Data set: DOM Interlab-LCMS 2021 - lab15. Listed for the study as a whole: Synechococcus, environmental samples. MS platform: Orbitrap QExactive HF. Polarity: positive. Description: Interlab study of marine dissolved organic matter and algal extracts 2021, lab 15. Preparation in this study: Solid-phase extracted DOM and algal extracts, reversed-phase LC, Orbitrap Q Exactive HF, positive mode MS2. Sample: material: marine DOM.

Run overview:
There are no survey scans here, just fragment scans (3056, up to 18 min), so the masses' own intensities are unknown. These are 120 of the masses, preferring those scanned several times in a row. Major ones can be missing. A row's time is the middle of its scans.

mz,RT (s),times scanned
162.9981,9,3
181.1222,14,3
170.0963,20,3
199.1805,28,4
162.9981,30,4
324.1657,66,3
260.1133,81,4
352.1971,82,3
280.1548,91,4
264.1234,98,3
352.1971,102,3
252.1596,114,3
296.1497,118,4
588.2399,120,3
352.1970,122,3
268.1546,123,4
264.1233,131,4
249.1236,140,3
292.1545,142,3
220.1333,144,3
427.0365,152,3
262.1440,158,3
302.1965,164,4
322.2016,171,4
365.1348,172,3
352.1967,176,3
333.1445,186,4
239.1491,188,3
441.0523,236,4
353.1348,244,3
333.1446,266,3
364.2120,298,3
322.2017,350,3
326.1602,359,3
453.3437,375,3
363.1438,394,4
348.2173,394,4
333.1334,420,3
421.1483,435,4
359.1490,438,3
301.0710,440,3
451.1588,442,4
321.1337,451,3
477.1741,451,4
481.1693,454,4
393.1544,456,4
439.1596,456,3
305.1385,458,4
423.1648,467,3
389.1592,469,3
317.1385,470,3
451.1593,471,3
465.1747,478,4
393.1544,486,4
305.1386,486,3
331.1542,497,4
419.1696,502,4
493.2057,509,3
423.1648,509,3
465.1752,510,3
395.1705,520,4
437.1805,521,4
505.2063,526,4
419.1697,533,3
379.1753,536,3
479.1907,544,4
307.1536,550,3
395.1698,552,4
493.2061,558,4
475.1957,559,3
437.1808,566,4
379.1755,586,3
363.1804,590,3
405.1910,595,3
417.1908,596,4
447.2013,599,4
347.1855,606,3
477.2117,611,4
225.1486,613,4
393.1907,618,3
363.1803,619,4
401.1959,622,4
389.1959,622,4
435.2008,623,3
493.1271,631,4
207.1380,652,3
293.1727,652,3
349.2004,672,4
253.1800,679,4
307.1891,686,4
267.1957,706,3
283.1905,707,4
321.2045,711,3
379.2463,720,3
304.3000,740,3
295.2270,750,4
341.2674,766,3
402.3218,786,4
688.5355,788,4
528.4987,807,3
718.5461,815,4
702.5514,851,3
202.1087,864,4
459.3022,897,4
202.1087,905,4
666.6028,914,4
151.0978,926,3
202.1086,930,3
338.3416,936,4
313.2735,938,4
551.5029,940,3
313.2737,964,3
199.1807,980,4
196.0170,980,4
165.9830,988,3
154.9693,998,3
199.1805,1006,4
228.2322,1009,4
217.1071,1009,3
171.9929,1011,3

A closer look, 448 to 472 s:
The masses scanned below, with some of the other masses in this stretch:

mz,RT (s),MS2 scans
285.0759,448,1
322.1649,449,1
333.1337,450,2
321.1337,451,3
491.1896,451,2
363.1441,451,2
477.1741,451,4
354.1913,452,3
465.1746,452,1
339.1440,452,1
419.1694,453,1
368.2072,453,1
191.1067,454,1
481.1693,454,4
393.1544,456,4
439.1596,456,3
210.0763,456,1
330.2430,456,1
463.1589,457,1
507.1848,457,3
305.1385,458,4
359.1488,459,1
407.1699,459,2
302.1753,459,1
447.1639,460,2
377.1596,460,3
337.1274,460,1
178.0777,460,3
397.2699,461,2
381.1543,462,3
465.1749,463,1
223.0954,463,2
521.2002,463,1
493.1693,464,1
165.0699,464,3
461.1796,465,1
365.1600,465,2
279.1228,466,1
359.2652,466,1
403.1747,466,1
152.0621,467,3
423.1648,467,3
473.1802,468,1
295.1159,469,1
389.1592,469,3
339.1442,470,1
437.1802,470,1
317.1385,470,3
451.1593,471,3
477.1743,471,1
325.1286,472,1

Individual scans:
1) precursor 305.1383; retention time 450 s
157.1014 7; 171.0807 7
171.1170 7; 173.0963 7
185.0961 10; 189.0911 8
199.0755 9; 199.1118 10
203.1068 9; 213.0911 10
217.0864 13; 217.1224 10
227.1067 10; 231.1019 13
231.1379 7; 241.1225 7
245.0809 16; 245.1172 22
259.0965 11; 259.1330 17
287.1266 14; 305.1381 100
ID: Ion formula C17H21O5+; adduct and structure open. Confidence 1.00.
Peak assignments:
- 305.1381 C17H21O5+ (precursor)
- 259.1330 C16H19O3+ (loss of CH2O2)
- 259.0965 C15H15O4+ (loss of C2H6O)
- 245.1172 C15H17O3+ (loss of C2H4O2)
- 245.0809 C14H13O4+ (loss of C3H8O)
- 241.1225 C16H17O2+ (loss of CH2O2 + H2O)
- 231.1379 C15H19O2+ (loss of C2H2O3)
- 231.1019 C14H15O3+ (loss of C3H6O2)
- 227.1067 C15H15O2+ (loss of C2H6O3)
- 217.1224 C14H17O2+ (loss of C3H4O3)
- 217.0864 C13H13O3+ (loss of C4H8O2)
- 213.0911 C14H13O2+ (loss of C3H8O3)
- 203.1068 C13H15O2+ (loss of C4H6O3)
- 199.1118 C14H15O+ (loss of C3H6O4)
- 199.0755 C13H11O2+ (loss of C4H10O3)
- 189.0911 C12H13O2+ (loss of C5H8O3)
- 185.0961 C13H13O+ (loss of C4H8O4)
- 173.0963 C12H13O+ (loss of C5H8O4)
- 171.1170 C13H15+ (loss of C4H6O5)
- 171.0807 C12H11O+ (loss of C5H10O4)
- 157.1014 C12H13+ (loss of C5H8O5)

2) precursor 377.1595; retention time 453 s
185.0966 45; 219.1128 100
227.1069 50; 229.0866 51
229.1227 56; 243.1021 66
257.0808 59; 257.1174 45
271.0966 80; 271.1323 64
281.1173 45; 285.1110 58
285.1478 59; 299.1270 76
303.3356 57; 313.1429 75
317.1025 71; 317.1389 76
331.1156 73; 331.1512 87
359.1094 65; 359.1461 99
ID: Ion formula C20H25O7+; adduct and structure open. Confidence 0.96.
Peak assignments:
- 317.1389 C18H21O5+ (loss of C2H4O2)
- 317.1025 C17H17O6+ (loss of C3H8O)
- 281.1173 C18H17O3+
- 271.0966 C16H15O4+ (loss of C4H10O3)
- 257.1174 C16H17O3+ (loss of C4H8O4)
- 257.0808 C15H13O4+ (loss of C5H12O3)
- 243.1021 C15H15O3+ (loss of C5H10O4)
- 229.1227 C15H17O2+ (loss of C5H8O5)
- 229.0866 C14H13O3+ (loss of C6H12O4)
- 227.1069 C15H15O2+ (loss of C5H10O5)
- 185.0966 C13H13O+ (loss of C7H12O6)

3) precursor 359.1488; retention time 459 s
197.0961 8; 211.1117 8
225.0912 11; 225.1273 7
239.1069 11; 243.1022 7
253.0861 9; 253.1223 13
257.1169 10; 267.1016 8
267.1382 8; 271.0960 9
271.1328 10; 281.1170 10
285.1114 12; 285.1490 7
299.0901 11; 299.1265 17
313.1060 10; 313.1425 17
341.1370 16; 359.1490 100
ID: Ion formula C20H23O6+; adduct and structure open.

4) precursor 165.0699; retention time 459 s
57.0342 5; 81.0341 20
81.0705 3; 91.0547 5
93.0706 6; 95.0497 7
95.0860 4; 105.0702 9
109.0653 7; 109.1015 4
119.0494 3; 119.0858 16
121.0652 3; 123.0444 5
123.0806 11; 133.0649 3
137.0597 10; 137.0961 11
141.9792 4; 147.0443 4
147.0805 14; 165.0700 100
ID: Small ions: 91.0547 C7H7+, 57.0342 C3H5O+. Formula: undetermined. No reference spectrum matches.

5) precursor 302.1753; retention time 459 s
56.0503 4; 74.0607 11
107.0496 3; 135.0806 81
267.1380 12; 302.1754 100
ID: [M+H]+ of C18H23NO3; best candidate, uncertain: 4-[2-[4-(3-amino-2-hydroxypropoxy)phenyl]propan-2-yl]phenol, CC(C)(c1ccc(O)cc1)c1ccc(OCC(O)CN)cc1. Confidence 0.60. Likely class: Benzene and substituted derivatives.
Peak assignments:
- 302.1754 C18H24NO3+ (precursor)
- 267.1380 C18H19O2+ (loss of H2O + NH3)
- 135.0806 C9H11O+ (loss of C9H13NO2)
- 107.0496 C7H7O+ (loss of C11H17NO2)
- 74.0607 C3H8NO+
- 56.0503 C3H6N+
Candidates, with the chance of each:
- 4-[2-[4-(3-amino-2-hydroxypropoxy)phenyl]propan-2-yl]phenol, CC(C)(c1ccc(O)cc1)c1ccc(OCC(O)CN)cc1 as [M+H]+, p=0.60
- 4-[2-[4-(oxiran-2-ylmethoxy)phenyl]propan-2-yl]phenol, CC(C)(c1ccc(O)cc1)c1ccc(OCC2CO2)cc1 as [M+NH4]+, p=0.03
- not listed, p=0.37

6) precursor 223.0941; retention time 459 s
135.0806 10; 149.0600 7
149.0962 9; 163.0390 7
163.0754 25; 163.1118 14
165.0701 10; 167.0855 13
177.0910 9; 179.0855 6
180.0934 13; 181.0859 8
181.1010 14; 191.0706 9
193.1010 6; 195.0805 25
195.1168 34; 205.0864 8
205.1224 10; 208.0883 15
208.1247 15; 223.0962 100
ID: Ion formula probably C10H16NaO4+. This spectrum alone may not be enough to confirm it.

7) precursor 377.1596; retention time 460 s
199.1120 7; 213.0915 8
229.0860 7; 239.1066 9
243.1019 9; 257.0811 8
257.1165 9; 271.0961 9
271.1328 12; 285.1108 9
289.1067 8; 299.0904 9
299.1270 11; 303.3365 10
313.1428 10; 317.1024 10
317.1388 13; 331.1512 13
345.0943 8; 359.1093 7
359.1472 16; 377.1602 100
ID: Ion C20H25O7+, likely [M+H]+ of C20H24O7; structure open. Confidence 0.74.
Peak assignments:
- 377.1602 C20H25O7+ (precursor)
- 317.1388 C18H21O5+ (loss of C2H4O2)
- 317.1024 C17H17O6+ (loss of C3H8O)
- 271.1328 C17H19O3+ (loss of C3H6O4)
- 257.0811 C15H13O4+ (loss of C5H12O3)
- 243.1019 C15H15O3+ (loss of C5H10O4)
- 239.1066 C16H15O2+ (loss of C4H10O5)
- 229.0860 C14H13O3+ (loss of C6H12O4)
- 213.0915 C14H13O2+ (loss of C6H12O5)
- 199.1120 C14H15O+ (loss of C6H10O6)

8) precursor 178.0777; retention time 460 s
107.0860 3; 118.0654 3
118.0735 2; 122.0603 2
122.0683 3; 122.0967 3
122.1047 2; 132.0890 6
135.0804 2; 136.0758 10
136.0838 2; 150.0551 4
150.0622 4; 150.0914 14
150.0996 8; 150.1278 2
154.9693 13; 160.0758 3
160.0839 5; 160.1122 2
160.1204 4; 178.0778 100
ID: Formula: undetermined. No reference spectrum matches.

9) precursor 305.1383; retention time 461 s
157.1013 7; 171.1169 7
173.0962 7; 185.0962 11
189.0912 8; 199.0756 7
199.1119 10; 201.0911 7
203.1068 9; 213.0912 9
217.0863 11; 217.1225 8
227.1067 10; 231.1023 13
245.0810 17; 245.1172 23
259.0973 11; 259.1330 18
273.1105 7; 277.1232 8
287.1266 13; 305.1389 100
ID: Ion formula C17H21O5+; adduct and structure open. Confidence 1.00.
Peak assignments:
- 305.1389 C17H21O5+ (precursor)
- 259.1330 C16H19O3+ (loss of CH2O2)
- 259.0973 C15H15O4+ (loss of C2H6O)
- 245.1172 C15H17O3+ (loss of C2H4O2)
- 245.0810 C14H13O4+ (loss of C3H8O)
- 231.1023 C14H15O3+ (loss of C3H6O2)
- 227.1067 C15H15O2+ (loss of C2H6O3)
- 217.1225 C14H17O2+ (loss of C3H4O3)
- 217.0863 C13H13O3+ (loss of C4H8O2)
- 213.0912 C14H13O2+ (loss of C3H8O3)
- 203.1068 C13H15O2+ (loss of C4H6O3)
- 201.0911 C13H13O2+ (loss of C4H8O3)
- 199.1119 C14H15O+ (loss of C3H6O4)
- 199.0756 C13H11O2+ (loss of C4H10O3)
- 189.0912 C12H13O2+ (loss of C5H8O3)
- 185.0962 C13H13O+ (loss of C4H8O4)
- 173.0962 C12H13O+ (loss of C5H8O4)
- 171.1169 C13H15+ (loss of C4H6O5)
- 157.1013 C12H13+ (loss of C5H8O5)

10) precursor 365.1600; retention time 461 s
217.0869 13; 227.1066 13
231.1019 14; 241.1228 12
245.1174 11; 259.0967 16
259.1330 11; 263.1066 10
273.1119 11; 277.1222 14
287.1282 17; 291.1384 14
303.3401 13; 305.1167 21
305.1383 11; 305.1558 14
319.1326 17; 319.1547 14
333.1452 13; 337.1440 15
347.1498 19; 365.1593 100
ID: Ion C19H25O7+, likely [M+H]+ of C19H24O7; structure open. Confidence 0.73.
Peak assignments:
- 365.1593 C19H25O7+ (precursor)
- 347.1498 C19H23O6+ (loss of H2O)
- 319.1547 C18H23O5+ (loss of CH2O2)
- 305.1383 C17H21O5+ (loss of C2H4O2)
- 287.1282 C17H19O4+ (loss of C2H6O3)
- 263.1066 C18H15O2+
- 259.1330 C16H19O3+ (loss of C3H6O4)
- 259.0967 C15H15O4+ (loss of C4H10O3)
- 245.1174 C15H17O3+ (loss of C4H8O4)
- 241.1228 C16H17O2+ (loss of C3H8O5)
- 231.1019 C14H15O3+ (loss of C5H10O4)
- 227.1066 C15H15O2+ (loss of C4H10O5)
- 217.0869 C13H13O3+ (loss of C6H12O4)

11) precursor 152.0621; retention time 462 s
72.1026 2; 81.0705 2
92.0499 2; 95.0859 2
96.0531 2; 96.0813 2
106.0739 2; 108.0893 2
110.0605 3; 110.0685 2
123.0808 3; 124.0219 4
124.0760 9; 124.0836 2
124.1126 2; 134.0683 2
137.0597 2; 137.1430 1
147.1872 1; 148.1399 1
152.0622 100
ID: Formula: undetermined. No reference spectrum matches.

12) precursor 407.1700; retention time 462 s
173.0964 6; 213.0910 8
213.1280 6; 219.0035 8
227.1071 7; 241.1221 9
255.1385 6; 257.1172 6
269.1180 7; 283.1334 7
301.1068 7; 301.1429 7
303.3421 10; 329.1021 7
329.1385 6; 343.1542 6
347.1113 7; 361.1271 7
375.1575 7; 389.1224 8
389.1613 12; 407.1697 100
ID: Ion formula C21H27O8+; adduct and structure open. Confidence 0.98.
Peak assignments:
- 407.1697 C21H27O8+ (precursor)
- 389.1613 C21H25O7+ (loss of H2O)
- 343.1542 C20H23O5+ (loss of CH2O2 + H2O)
- 329.1385 C19H21O5+ (loss of C2H6O3)
- 329.1021 C18H17O6+
- 283.1334 C18H19O3+ (loss of C3H8O5)
- 269.1180 C17H17O3+ (loss of C4H10O5)
- 257.1172 C16H17O3+ (loss of C5H10O5)
- 255.1385 C17H19O2+ (loss of C4H8O6)
- 227.1071 C15H15O2+ (loss of C6H12O6)
- 213.1280 C15H17O+ (loss of C6H10O7)
- 213.0910 C14H13O2+ (loss of C7H14O6)
- 173.0964 C12H13O+
Candidates for C21H26O8 [M+H]+, with the chance of each:
- Ailantinol A, COC(=O)C(C)C1CC(=O)OC2CC3C(C)=CC(=O)C(O)C3(C)C3C(=O)OCC213, p=0.19
- not listed, p=0.81

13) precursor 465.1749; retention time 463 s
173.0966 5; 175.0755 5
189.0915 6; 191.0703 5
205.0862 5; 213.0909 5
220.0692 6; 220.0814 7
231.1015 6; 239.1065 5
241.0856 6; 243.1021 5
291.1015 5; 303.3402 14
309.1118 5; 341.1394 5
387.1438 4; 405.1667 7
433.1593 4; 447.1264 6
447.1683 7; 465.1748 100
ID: Formula: undetermined. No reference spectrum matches.

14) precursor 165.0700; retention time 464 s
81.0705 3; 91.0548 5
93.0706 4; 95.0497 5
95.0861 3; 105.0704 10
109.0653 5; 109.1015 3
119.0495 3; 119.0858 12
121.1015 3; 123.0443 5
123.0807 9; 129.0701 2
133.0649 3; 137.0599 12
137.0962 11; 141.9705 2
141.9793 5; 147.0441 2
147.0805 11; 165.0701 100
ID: Small ions: 91.0548 C7H7+. Formula: undetermined. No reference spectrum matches.

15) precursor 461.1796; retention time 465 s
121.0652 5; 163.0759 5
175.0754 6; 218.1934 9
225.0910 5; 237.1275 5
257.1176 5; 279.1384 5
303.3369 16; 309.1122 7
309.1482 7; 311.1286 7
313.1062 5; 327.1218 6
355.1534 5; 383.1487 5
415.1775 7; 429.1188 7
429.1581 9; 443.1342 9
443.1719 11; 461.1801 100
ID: Ion formula probably C24H29O9+. A better scan would help confirm this. Confidence 0.61.
Peak assignments:
- 461.1801 C24H29O9+ (precursor)
- 443.1719 C24H27O8+ (loss of H2O)
- 415.1775 C23H27O7+ (loss of CH2O2)
- 311.1286 C19H19O4+ (loss of C5H10O5)
- 309.1122 C19H17O4+ (loss of C5H12O5)
- 279.1384 C19H19O2+ (loss of C5H10O7)
- 257.1176 C16H17O3+
- 237.1275 C17H17O+
- 225.0910 C15H13O2+
- 175.0754 C11H11O2+
- 163.0759 C10H11O2+
- 121.0652 C8H9O+

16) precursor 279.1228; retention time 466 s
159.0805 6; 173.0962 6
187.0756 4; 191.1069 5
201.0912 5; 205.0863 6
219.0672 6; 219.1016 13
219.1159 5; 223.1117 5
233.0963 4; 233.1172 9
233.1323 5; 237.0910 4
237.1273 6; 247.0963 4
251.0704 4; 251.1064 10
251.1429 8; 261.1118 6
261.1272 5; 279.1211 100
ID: Precursor loses CH4O to 247.0963, CH2O2 to 233.1172, C2H4O2 to 219.1016. Formula: undetermined. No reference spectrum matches.

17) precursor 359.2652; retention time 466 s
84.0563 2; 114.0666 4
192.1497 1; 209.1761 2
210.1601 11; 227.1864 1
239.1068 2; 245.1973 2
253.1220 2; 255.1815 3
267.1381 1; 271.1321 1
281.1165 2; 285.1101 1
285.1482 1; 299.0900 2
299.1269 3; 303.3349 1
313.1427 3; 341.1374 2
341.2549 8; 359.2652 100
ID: Precursor loses H2O to 341.2549. Tentative formulas, best first: C17H35N4O4+ 0.78. The first would be C17H34N4O4 as [M+H]+. Under C17H35N4O4+: peaks explained: 341.2549 C17H33N4O3+, 255.1815 C12H23N4O2+, 245.1973 C11H25N4O2+, 210.1601 C11H20N3O+, 209.1761 C11H21N4+, 192.1497 C11H18N3+, 114.0666 C4H8N3O+, 84.0563 C3H6N3+. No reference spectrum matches.

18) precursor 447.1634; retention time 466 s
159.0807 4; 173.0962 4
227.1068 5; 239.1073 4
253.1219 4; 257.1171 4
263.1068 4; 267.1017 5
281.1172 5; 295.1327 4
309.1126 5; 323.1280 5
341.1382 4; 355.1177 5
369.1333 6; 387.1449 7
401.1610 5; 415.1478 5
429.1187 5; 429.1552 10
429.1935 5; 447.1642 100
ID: Ion formula probably C23H27O9+. A better scan would help confirm this. Confidence 0.76.
Peak assignments:
- 447.1642 C23H27O9+ (precursor)
- 429.1552 C23H25O8+ (loss of H2O)
- 401.1610 C22H25O7+ (loss of CH2O2)
- 387.1449 C21H23O7+ (loss of C2H4O2)
- 369.1333 C21H21O6+ (loss of C2H6O3)
- 355.1177 C20H19O6+ (loss of C3H8O3)
- 323.1280 C20H19O4+ (loss of C3H8O5)
- 309.1126 C19H17O4+ (loss of C4H10O5)
- 281.1172 C18H17O3+ (loss of C5H10O6)
- 267.1017 C17H15O3+ (loss of C6H12O6)
- 263.1068 C18H15O2+ (loss of C5H12O7)
- 257.1171 C16H17O3+ (loss of C7H10O6)
- 239.1073 C16H15O2+
- 227.1068 C15H15O2+
- 173.0962 C12H13O+
- 159.0807 C11H11O+

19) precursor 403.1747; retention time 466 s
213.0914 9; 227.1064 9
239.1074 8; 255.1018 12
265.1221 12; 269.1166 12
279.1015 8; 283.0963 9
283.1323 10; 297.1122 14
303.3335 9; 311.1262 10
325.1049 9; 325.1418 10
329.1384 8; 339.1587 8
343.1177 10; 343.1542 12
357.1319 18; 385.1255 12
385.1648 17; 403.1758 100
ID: Ion formula C22H27O7+; adduct and structure open. Confidence 0.97.
Peak assignments:
- 403.1758 C22H27O7+ (precursor)
- 385.1648 C22H25O6+ (loss of H2O)
- 343.1542 C20H23O5+ (loss of C2H4O2)
- 343.1177 C19H19O6+ (loss of C3H8O)
- 329.1384 C19H21O5+ (loss of C3H6O2)
- 297.1122 C18H17O4+ (loss of C4H10O3)
- 283.0963 C17H15O4+ (loss of C5H12O3)
- 255.1018 C16H15O3+ (loss of C6H12O4)
- 239.1074 C16H15O2+ (loss of C6H12O5)
- 227.1064 C15H15O2+ (loss of C7H12O5)
- 213.0914 C14H13O2+ (loss of C8H14O5)

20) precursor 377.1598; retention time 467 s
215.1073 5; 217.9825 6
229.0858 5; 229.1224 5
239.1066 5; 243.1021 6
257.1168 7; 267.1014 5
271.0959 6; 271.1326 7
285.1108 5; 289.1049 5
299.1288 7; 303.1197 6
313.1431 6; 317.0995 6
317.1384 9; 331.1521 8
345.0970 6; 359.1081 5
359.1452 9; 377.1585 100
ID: Ion formula C20H25O7+; adduct and structure open. A better scan would help confirm this. Confidence 0.97.
Peak assignments:
- 377.1585 C20H25O7+ (precursor)
- 317.1384 C18H21O5+ (loss of C2H4O2)
- 299.1288 C18H19O4+ (loss of C2H6O3)
- 267.1014 C17H15O3+
- 243.1021 C15H15O3+ (loss of C5H10O4)
- 239.1066 C16H15O2+ (loss of C4H10O5)
- 229.1224 C15H17O2+ (loss of C5H8O5)
- 229.0858 C14H13O3+ (loss of C6H12O4)
- 215.1073 C14H15O2+ (loss of C6H10O5)

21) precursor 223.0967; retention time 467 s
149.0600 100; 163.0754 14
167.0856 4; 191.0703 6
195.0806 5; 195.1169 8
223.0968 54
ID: Ion formula C12H15O4+; adduct and structure open. Confidence 1.00.
Peak assignments:
- 223.0968 C12H15O4+ (precursor)
- 191.0703 C11H11O3+ (loss of CH4O)
- 163.0754 C10H11O2+ (loss of C2H4O2)
- 149.0600 C9H9O2+ (loss of C3H6O2)

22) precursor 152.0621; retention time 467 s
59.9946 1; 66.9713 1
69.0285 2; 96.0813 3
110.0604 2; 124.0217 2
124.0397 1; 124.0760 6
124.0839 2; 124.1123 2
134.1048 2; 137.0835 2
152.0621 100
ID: Formula: undetermined. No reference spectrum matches.

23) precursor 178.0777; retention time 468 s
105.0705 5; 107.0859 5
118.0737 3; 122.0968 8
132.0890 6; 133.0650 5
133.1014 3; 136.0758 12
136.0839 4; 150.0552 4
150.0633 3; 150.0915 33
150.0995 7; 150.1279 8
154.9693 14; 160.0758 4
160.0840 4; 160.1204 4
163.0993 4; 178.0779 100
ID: Formula: undetermined. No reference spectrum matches.

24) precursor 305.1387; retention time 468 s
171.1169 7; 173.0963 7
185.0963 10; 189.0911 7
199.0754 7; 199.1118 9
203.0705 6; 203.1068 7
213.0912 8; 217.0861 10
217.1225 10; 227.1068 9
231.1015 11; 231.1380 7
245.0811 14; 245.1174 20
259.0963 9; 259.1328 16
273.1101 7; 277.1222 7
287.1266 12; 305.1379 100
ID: Ion formula C17H21O5+; adduct and structure open. Confidence 0.99.
Peak assignments:
- 305.1379 C17H21O5+ (precursor)
- 259.1328 C16H19O3+ (loss of CH2O2)
- 245.1174 C15H17O3+ (loss of C2H4O2)
- 245.0811 C14H13O4+ (loss of C3H8O)
- 231.1380 C15H19O2+ (loss of C2H2O3)
- 231.1015 C14H15O3+ (loss of C3H6O2)
- 227.1068 C15H15O2+ (loss of C2H6O3)
- 217.1225 C14H17O2+ (loss of C3H4O3)
- 217.0861 C13H13O3+ (loss of C4H8O2)
- 213.0912 C14H13O2+ (loss of C3H8O3)
- 203.1068 C13H15O2+ (loss of C4H6O3)
- 203.0705 C12H11O3+ (loss of C5H10O2)
- 199.1118 C14H15O+ (loss of C3H6O4)
- 199.0754 C13H11O2+ (loss of C4H10O3)
- 189.0911 C12H13O2+ (loss of C5H8O3)
- 185.0963 C13H13O+ (loss of C4H8O4)
- 173.0963 C12H13O+ (loss of C5H8O4)
- 171.1169 C13H15+ (loss of C4H6O5)

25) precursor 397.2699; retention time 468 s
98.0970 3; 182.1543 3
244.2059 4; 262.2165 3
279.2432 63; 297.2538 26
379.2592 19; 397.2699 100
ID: Ion formula probably C21H37N2O5+. Confidence 0.57.
Peak assignments:
- 397.2699 C21H37N2O5+ (precursor)
- 379.2592 C21H35N2O4+ (loss of H2O)
- 297.2538 C17H33N2O2+ (loss of C4H4O3)
- 279.2432 C17H31N2O+ (loss of C4H6O4)
- 262.2165 C17H28NO+ (loss of C4H9NO4)
- 244.2059 C17H26N+ (loss of C4H11NO5)
- 182.1543 C11H20NO+
- 98.0970 C6H12N+

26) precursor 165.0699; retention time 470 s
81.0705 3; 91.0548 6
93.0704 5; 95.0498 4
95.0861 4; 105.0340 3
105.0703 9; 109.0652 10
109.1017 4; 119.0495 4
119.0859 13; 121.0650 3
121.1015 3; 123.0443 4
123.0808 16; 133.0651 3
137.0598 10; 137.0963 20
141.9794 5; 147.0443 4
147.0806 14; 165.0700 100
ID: Small ions: 91.0548 C7H7+. Formula: undetermined. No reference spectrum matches.

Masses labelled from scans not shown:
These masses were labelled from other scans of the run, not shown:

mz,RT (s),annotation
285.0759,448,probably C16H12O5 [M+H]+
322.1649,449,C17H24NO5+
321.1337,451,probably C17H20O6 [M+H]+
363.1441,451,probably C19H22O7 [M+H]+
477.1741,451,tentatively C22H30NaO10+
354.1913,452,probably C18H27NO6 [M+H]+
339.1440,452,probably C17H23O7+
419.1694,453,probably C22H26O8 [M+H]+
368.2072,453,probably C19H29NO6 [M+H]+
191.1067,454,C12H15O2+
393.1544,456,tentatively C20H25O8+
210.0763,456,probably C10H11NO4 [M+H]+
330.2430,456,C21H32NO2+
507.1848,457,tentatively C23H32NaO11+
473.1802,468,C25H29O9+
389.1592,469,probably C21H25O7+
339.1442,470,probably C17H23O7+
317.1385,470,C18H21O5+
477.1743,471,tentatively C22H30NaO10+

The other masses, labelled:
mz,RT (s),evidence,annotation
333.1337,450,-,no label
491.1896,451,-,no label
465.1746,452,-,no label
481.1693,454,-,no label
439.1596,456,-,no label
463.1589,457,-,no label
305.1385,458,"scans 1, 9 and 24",C17H21O5+
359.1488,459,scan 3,probably C20H23O6+
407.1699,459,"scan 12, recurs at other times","C21H27O8+ (perhaps background, or a peak's tail)"
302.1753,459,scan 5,"tentatively 4-[2-[4-(3-amino-2-hydroxypropoxy)phenyl]propan-2-yl]phenol, C18H23NO3 [M+H]+, usually a lab contaminant"
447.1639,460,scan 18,tentatively C23H27O9+
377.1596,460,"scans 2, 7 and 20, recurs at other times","probably C20H24O7 [M+H]+ (perhaps background, or a peak's tail)"
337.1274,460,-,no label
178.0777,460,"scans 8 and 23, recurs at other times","no label (perhaps background, or a peak's tail)"
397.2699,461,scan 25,tentatively C21H37N2O5+
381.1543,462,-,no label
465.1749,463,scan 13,no label
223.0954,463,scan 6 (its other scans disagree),tentatively C10H16NaO4+
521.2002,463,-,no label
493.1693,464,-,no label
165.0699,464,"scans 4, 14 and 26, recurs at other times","no label (perhaps background, or a peak's tail)"
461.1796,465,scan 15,tentatively C24H29O9+
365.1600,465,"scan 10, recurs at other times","probably C19H24O7 [M+H]+ (perhaps background, or a peak's tail)"
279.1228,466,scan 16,no label
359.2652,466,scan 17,no label
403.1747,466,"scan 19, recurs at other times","C22H27O7+ (perhaps background, or a peak's tail)"
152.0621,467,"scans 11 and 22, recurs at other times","no label (perhaps background, or a peak's tail)"
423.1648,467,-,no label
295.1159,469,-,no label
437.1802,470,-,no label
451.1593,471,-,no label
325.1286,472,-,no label